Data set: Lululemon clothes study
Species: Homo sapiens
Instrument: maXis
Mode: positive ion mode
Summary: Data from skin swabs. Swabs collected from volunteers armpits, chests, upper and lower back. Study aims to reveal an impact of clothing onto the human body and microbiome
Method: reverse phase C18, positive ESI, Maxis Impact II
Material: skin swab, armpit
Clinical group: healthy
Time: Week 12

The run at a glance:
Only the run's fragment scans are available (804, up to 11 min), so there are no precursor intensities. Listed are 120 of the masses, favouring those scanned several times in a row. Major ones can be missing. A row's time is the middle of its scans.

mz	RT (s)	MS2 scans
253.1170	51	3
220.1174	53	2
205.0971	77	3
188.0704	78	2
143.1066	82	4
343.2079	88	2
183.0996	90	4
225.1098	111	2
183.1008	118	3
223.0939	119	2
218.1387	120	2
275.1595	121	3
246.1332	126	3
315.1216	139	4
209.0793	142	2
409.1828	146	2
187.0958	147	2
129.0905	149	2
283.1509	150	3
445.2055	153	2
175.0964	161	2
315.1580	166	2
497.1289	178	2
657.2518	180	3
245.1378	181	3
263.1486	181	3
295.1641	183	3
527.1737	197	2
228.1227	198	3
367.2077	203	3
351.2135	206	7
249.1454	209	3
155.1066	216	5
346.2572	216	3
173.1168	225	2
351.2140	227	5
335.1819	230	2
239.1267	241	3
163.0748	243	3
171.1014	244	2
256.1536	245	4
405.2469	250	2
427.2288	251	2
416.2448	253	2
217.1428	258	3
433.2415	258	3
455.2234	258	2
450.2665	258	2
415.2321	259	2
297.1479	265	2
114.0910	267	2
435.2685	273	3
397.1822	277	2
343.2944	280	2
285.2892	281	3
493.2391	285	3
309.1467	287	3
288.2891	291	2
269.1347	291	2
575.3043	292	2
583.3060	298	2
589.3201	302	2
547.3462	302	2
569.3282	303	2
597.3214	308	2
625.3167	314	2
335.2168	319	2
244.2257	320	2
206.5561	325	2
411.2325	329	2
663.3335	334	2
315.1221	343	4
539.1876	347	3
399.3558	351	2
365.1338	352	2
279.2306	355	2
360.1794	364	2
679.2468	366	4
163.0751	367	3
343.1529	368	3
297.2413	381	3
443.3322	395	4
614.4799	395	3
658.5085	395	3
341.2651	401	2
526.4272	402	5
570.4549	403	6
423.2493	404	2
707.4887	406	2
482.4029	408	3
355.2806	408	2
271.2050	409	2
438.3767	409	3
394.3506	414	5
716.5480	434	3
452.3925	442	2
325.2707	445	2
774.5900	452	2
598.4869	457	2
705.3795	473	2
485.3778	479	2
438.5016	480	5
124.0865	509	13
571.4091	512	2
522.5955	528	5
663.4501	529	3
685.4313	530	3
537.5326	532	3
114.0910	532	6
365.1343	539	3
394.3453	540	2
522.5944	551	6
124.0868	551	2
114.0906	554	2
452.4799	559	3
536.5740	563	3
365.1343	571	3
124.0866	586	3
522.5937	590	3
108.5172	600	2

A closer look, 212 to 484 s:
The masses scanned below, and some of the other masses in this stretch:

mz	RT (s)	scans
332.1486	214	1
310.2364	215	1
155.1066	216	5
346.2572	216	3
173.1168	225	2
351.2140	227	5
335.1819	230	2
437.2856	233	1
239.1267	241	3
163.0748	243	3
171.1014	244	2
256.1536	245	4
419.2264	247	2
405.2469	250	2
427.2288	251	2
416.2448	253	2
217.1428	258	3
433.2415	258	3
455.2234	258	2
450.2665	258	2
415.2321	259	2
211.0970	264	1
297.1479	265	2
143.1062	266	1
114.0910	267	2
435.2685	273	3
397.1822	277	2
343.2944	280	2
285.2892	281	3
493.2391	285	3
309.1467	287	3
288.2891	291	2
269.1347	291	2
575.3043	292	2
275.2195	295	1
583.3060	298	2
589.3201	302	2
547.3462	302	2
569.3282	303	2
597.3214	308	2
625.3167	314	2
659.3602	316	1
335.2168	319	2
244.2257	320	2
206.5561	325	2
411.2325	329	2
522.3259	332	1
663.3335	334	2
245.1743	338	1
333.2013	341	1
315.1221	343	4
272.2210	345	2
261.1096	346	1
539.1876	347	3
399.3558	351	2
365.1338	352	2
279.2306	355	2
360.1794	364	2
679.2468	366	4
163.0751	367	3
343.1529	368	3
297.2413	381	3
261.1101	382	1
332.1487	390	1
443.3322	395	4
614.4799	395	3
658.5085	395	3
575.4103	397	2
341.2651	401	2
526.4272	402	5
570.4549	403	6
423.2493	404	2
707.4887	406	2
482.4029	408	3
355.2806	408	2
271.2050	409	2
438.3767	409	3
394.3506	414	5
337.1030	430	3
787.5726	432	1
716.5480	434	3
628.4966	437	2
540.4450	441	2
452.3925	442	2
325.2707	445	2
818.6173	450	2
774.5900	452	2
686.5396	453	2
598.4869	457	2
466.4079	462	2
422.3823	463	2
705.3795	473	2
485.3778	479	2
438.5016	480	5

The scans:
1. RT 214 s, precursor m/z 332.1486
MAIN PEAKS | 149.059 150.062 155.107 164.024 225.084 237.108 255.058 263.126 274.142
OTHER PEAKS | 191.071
Best ion formula, uncertain: C18H22NO5+. Much of the strong signal is not assigned to this ion.

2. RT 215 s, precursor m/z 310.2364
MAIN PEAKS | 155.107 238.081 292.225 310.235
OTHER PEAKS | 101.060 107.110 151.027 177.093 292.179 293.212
Best ion formula, uncertain: C18H32NO3+. Much of the strong signal is not assigned to this ion.

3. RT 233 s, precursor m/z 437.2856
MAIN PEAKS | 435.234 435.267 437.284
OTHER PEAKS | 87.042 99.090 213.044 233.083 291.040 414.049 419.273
Neutral losses: H2O to 419.273.

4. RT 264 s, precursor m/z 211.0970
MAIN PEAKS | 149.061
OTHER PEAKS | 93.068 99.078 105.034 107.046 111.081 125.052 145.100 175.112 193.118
Best ion formula, uncertain: C11H15O4+. This scan alone may not settle the call. Confidence 0.84.
Peak formulas, by exact mass: 149.061 C9H9O2+ | 111.081 C7H11O+ | 105.034 C7H5O+ | 93.068 C7H9+
Candidates for C11H14O4 [M+H]+, with the chance of each: 2-(2-Hydroxyethoxy)ethyl benzoate, O=C(OCCOCCO)c1ccccc1 0.12 | something else 0.88

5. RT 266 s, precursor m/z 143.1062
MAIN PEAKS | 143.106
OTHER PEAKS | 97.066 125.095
Composition C8H15O2+; not identified further. This scan alone may not settle the call. Confidence 0.90.
Peak formulas, by exact mass: 143.106 C8H15O2+ (precursor) | 125.095 C8H13O+ | 97.066 C6H9O+

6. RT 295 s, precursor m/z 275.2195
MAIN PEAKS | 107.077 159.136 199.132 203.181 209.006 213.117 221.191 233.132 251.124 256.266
Best ion formula, uncertain: C15H31O4+. This scan alone may not settle the call. Much of the strong signal is not assigned to this ion.

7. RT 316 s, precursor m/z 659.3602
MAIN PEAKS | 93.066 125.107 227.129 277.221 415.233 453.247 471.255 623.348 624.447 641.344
Best ion formula, uncertain: C33H55O13+. This scan alone may not settle the call. Confidence 0.70.
Peak formulas, by exact mass: 623.348 C33H51O11+ | 471.255 C24H39O9+ | 453.247 C24H37O8+ | 415.233 C21H35O8+ | 227.129 C12H19O4+

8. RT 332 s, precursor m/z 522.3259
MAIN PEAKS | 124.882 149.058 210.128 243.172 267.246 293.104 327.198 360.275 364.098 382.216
Neutral losses: C6H10O5 to 360.275.

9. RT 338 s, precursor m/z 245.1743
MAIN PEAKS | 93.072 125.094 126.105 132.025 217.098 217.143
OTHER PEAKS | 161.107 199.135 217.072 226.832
Likely Diethyl azelate, CCOC(=O)CCCCCCCC(=O)OCC or a close isomer (C13H24O4, [M+H]+). Much of the strong signal is not assigned to this ion.

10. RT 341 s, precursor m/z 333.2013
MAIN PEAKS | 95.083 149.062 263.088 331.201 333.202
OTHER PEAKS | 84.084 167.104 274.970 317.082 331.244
Best ion formula, uncertain: C18H30NaO4+. Another ion of the same compound would help confirm this. Much of the strong signal is not assigned to this ion.

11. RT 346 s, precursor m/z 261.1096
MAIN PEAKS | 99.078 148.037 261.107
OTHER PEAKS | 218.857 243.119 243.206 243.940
Best ion formula, uncertain: C13H18NaO4+. This scan alone may not settle the call. Much of the strong signal is not assigned to this ion.

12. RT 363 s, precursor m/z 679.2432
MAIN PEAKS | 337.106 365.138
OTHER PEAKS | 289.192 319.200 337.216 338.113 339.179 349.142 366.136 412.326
Best ion formula, uncertain: C35H35N8O5S+. Confidence 0.58.
Candidates for C35H34N8O5S [M+H]+, with the chance of each: [C-]#[N+]C(=Cc1cc2c(s1)-c1ccc(N(C)CCOC(=O)NCc3ccc(COc4nc(N)nc5nc[nH]c45)cc3)cc1C2(C)C)C(=O)OC 0.20 | COC(=O)C(C#N)=Cc1cc2c(s1)-c1ccc(N(C)CCOC(=O)NCc3ccc(COc4nc(N)nc5nc[nH]c45)cc3)cc1C2(C)C 0.11 | something else 0.69

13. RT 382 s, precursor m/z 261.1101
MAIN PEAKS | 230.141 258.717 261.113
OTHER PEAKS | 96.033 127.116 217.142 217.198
Best ion formula, uncertain: C13H18NaO4+. Another ion of the same compound would help confirm this.

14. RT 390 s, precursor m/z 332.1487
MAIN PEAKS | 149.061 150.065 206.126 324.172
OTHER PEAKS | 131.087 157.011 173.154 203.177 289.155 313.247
Best ion formula, uncertain: C18H22NO5+. Another ion of the same compound would help confirm this.

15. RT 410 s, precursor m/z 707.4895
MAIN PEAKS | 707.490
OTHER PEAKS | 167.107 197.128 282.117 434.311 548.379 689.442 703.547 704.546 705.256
Best ion formula, uncertain: C35H72NaO12+. Another ion of the same compound would help confirm this.

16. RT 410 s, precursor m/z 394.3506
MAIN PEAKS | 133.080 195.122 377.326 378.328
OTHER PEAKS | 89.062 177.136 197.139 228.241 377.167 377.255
Composition C21H48NO5+; not identified further. This scan alone may not settle the call.

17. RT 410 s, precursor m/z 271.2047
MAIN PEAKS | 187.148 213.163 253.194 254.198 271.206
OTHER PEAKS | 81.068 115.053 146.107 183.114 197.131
Best ion formula, uncertain: C19H27O+. Confidence 0.85.
Peak formulas, by exact mass: 271.206 C19H27O+ (precursor) | 253.194 C19H25+ | 213.163 C16H21+ | 197.131 C15H17+ | 187.148 C14H19+ | 115.053 C9H7+
Candidates for C19H26O [M+H]+, with the chance of each: CC1=CC2=CCC3C(CCC4(C)C(=O)CCC34)C2CC1 0.10 | Androsta-3,5-dien-17-one, CC12CCC3C(CC=C4C=CCCC43C)C1CCC2=O 0.05 | C=C1CCC2C(=CCC3C2CCC2(C)C(=O)CCC32)C1 0.04 | something else 0.81

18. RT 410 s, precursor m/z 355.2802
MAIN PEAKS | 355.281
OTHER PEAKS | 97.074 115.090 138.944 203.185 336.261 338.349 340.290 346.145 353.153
Best ion formula, uncertain: C21H39O4+. This scan alone may not settle the call.

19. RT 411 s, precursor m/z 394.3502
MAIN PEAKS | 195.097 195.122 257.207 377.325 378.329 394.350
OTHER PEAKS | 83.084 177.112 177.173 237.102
Composition C21H48NO5+; not identified further. This scan alone may not settle the call. Much of the strong signal is not assigned to this ion.

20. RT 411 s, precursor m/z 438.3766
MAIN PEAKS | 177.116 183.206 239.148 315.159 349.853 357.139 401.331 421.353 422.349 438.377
Composition C23H52NO6+; not identified further. This scan alone may not settle the call.

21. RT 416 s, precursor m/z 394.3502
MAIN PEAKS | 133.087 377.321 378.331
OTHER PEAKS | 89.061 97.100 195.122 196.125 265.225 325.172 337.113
Composition C21H48NO5+; not identified further. This scan alone may not settle the call.

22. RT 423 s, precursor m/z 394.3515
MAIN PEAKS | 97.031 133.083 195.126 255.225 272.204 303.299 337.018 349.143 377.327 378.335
Composition C21H48NO5+; not identified further. This scan alone may not settle the call.

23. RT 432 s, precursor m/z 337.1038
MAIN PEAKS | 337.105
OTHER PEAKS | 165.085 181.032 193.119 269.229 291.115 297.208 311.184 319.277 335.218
Best ion formula, uncertain: C18H18NaO5+. Another ion of the same compound would help confirm this.

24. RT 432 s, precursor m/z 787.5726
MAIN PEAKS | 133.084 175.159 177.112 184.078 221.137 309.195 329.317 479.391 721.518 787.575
Best ion formula, uncertain: C40H83O14+. This scan alone may not settle the call.

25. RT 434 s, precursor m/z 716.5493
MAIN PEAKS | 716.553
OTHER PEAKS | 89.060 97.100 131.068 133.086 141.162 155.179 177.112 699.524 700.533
C36H78NO12+; most likely C36H74O12 as [M+NH4]+. No structure assigned. Confidence 0.75.
Peak formulas, by exact mass: 716.553 C36H78NO12+ (precursor) | 699.524 C36H75O12+ | 177.112 C8H17O4+ | 155.179 C11H23+ | 133.086 C6H13O3+ | 97.100 C7H13+ | 89.060 C4H9O2+
Candidates for C36H74O12 [M+NH4]+, with the chance of each: CCCCCCCCCCCCCCOCCOCCOCCOCCOCCOCCOCCOCCOCCOCCOCCO 0.29 | something else 0.71

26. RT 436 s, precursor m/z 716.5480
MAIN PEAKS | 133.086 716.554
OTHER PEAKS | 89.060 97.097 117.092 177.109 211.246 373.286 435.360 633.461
Best ion formula, uncertain: C36H78NO12+. This scan alone may not settle the call.

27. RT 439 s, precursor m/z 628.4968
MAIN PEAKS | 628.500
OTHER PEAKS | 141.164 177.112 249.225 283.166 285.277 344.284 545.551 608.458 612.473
Best ion formula, uncertain: C32H70NO10+. This scan alone may not settle the call.

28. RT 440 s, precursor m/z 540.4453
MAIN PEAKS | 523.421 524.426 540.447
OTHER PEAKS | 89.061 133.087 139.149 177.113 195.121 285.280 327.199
C28H62NO8+; most likely C28H58O8 as [M+NH4]+. No structure assigned. Confidence 0.88.
Peak formulas, by exact mass: 540.447 C28H62NO8+ (precursor) | 523.421 C28H59O8+ | 327.199 C14H31O8+ | 285.280 C18H37O2+ | 195.121 C8H19O5+ | 139.149 C10H19+
Candidates for C28H58O8 [M+NH4]+, with the chance of each: CCCCCCCCCCCCCCOCCOCCOCCOCCOCCOCCOCCO 0.46 | something else 0.54

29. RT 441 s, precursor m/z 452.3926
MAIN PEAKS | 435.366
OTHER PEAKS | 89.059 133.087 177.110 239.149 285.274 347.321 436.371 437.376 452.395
[M+NH4]+ of C24H50O6; a weak lead is CCCCCCCCCCCCCCOCCOCCOCCOCCOCCO or something close to it. Confidence 0.51.
Peak formulas, by exact mass: 452.395 C24H54NO6+ (precursor) | 435.366 C24H51O6+ | 239.149 C10H23O6+

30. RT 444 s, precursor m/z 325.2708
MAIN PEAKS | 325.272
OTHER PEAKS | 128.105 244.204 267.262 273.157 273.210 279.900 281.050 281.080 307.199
Composition C18H38NaO3+; not identified further. Another ion of the same compound would help confirm this.

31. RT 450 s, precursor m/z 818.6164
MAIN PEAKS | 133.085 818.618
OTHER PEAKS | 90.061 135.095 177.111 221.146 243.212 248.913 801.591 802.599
Neutral losses: NH3 to 801.591.

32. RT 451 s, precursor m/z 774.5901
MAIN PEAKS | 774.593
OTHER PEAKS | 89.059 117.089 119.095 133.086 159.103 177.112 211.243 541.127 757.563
Best ion formula, uncertain: C39H84NO13+. Confidence 0.58.
Peak formulas, by exact mass: 774.593 C39H84NO13+ (precursor) | 757.563 C39H81O13+ | 211.243 C15H31+ | 177.112 C8H17O4+ | 159.103 C8H15O3+ | 133.086 C6H13O3+ | 89.059 C4H9O2+

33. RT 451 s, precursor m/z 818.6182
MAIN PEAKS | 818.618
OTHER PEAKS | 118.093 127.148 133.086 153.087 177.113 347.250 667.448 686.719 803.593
Low-mass fragments fit 127.148 C9H19+.

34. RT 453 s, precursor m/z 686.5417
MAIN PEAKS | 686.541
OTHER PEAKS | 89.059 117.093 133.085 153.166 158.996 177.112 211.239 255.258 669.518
Best ion formula, uncertain: C35H76NO11+.

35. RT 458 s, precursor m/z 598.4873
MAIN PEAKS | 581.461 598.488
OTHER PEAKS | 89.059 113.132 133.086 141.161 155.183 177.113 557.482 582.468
Best ion formula, uncertain: C31H68NO9+.

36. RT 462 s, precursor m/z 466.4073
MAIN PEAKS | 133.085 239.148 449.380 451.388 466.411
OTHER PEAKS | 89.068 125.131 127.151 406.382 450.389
C25H56NO6+; most likely C25H52O6 as [M+NH4]+. No structure assigned. This scan alone may not settle the call. Confidence 0.75.
Peak formulas, by exact mass: 466.411 C25H56NO6+ (precursor) | 449.380 C25H53O6+ | 239.148 C10H23O6+ | 125.131 C9H17+
Candidates for C25H52O6 [M+NH4]+, with the chance of each: CCCCCCCCCCCCCCCOCCOCCOCCOCCOCCO 0.35 | CC(C)CCCC(C)CCCC(C)CCOCCOCCOCCOCCOCCO 0.03 | something else 0.62

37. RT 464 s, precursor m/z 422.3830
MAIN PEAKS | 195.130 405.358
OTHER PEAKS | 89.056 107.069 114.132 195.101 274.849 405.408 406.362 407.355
Best ion formula, uncertain: C23H52NO5+. This scan alone may not settle the call.

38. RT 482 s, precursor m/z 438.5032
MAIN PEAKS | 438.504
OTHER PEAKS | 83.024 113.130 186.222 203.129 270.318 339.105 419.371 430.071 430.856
Best ion formula, uncertain: C30H64N+.

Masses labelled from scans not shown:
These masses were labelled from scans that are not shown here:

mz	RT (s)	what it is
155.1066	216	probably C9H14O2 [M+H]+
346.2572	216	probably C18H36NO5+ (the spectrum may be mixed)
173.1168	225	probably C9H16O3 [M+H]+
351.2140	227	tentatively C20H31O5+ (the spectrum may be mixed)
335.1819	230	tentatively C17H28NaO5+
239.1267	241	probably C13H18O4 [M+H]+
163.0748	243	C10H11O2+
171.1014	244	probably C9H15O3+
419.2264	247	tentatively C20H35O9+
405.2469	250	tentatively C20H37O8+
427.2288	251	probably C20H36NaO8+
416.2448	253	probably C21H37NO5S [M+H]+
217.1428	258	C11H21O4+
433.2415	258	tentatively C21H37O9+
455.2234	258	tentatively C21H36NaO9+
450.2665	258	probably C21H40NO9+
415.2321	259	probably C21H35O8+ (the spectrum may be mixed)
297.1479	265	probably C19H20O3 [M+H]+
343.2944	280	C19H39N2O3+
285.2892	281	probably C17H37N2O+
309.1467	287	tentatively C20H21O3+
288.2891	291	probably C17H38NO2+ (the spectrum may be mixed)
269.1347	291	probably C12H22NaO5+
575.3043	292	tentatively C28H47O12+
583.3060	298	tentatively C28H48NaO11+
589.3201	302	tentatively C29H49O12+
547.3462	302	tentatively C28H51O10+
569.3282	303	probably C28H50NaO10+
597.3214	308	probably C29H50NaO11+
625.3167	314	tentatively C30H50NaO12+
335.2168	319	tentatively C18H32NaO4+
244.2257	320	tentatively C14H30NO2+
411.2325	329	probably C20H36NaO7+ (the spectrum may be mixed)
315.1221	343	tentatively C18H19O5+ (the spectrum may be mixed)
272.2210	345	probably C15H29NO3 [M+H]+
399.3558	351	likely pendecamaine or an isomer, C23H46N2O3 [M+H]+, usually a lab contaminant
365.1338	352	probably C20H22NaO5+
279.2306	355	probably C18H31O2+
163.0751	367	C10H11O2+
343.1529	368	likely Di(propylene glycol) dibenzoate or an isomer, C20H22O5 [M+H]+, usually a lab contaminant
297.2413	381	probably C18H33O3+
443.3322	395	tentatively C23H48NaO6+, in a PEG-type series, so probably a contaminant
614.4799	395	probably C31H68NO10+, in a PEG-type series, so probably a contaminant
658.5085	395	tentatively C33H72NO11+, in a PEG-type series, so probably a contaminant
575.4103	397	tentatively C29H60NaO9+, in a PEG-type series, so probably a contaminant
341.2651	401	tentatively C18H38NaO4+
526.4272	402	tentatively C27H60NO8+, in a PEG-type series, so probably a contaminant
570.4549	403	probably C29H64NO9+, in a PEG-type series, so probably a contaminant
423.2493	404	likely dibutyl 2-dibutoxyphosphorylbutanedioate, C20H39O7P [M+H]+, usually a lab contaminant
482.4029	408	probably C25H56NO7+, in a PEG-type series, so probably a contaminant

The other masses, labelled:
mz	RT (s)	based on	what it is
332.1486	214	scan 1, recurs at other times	tentatively C18H22NO5+ (the spectrum may be mixed) (perhaps background, or a peak's tail)
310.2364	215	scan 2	tentatively C18H32NO3+ (the spectrum may be mixed)
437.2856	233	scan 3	unknown
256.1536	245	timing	probably [M+NH4]+ of the molecule that gives 239.1267 (C13H18O4)
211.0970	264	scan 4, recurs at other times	tentatively C11H15O4+ (perhaps background, or a peak's tail)
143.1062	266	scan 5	probably C8H15O2+
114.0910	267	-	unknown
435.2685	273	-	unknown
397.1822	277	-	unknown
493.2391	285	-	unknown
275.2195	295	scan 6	tentatively C15H31O4+ (the spectrum may be mixed)
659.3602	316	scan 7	tentatively C33H55O13+
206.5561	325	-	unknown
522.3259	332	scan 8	unknown
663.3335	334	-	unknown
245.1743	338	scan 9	likely Diethyl azelate or an isomer, C13H24O4 [M+H]+ (the spectrum may be mixed), usually a lab contaminant
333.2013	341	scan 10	tentatively C18H30NaO4+ (the spectrum may be mixed)
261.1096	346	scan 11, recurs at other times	tentatively C13H18NaO4+ (the spectrum may be mixed) (perhaps background, or a peak's tail)
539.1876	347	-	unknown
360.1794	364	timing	probably [M+NH4]+ of the molecule that gives 343.1529 (likely Di(propylene glycol) dibenzoate or an isomer), usually a lab contaminant
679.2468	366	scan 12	tentatively C35H35N8O5S+
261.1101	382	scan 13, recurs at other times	tentatively C13H18NaO4+ (perhaps background, or a peak's tail)
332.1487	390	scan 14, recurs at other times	tentatively C18H22NO5+ (perhaps background, or a peak's tail)
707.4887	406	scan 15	tentatively C35H72NaO12+, in a PEG-type series, so probably a contaminant
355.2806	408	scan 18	tentatively C21H39O4+
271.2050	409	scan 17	tentatively C19H27O+
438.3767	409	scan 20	probably C23H52NO6+, in a PEG-type series, so probably a contaminant
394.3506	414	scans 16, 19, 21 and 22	probably C21H48NO5+, in a PEG-type series, so probably a contaminant
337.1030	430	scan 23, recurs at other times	tentatively C18H18NaO5+ (perhaps background, or a peak's tail)
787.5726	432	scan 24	tentatively C40H83O14+
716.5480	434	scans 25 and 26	probably C36H74O12 [M+NH4]+
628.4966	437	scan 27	tentatively C32H70NO10+, in a PEG-type series, so probably a contaminant
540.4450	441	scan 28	probably C28H58O8 [M+NH4]+, in a PEG-type series, so probably a contaminant
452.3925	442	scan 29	tentatively CCCCCCCCCCCCCCOCCOCCOCCOCCOCCO or an isomer, C24H50O6 [M+NH4]+, usually a lab contaminant
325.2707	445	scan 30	probably C18H38NaO3+
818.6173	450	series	likely a PEG-type polymer or detergent, in a series 44.026 Da apart in neutral mass
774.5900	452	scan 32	tentatively C39H84NO13+, in a PEG-type series, so probably a contaminant
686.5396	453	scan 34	tentatively C35H76NO11+, in a PEG-type series, so probably a contaminant
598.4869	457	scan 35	tentatively C31H68NO9+, in a PEG-type series, so probably a contaminant
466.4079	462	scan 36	probably C25H52O6 [M+NH4]+, in a PEG-type series, so probably a contaminant
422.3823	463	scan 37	tentatively C23H52NO5+, in a PEG-type series, so probably a contaminant
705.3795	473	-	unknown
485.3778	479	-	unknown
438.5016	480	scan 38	tentatively C30H64N+

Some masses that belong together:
- At 241 s, 2 masses probably come from one molecule, C13H18O4: 239.1267 [M+H]+ and 256.1536 [M+NH4]+.
- At 368 s, 2 masses probably come from one molecule, likely Di(propylene glycol) dibenzoate or an isomer (C20H22O5), usually a lab contaminant: 343.1529 [M+H]+ and 360.1794 [M+NH4]+.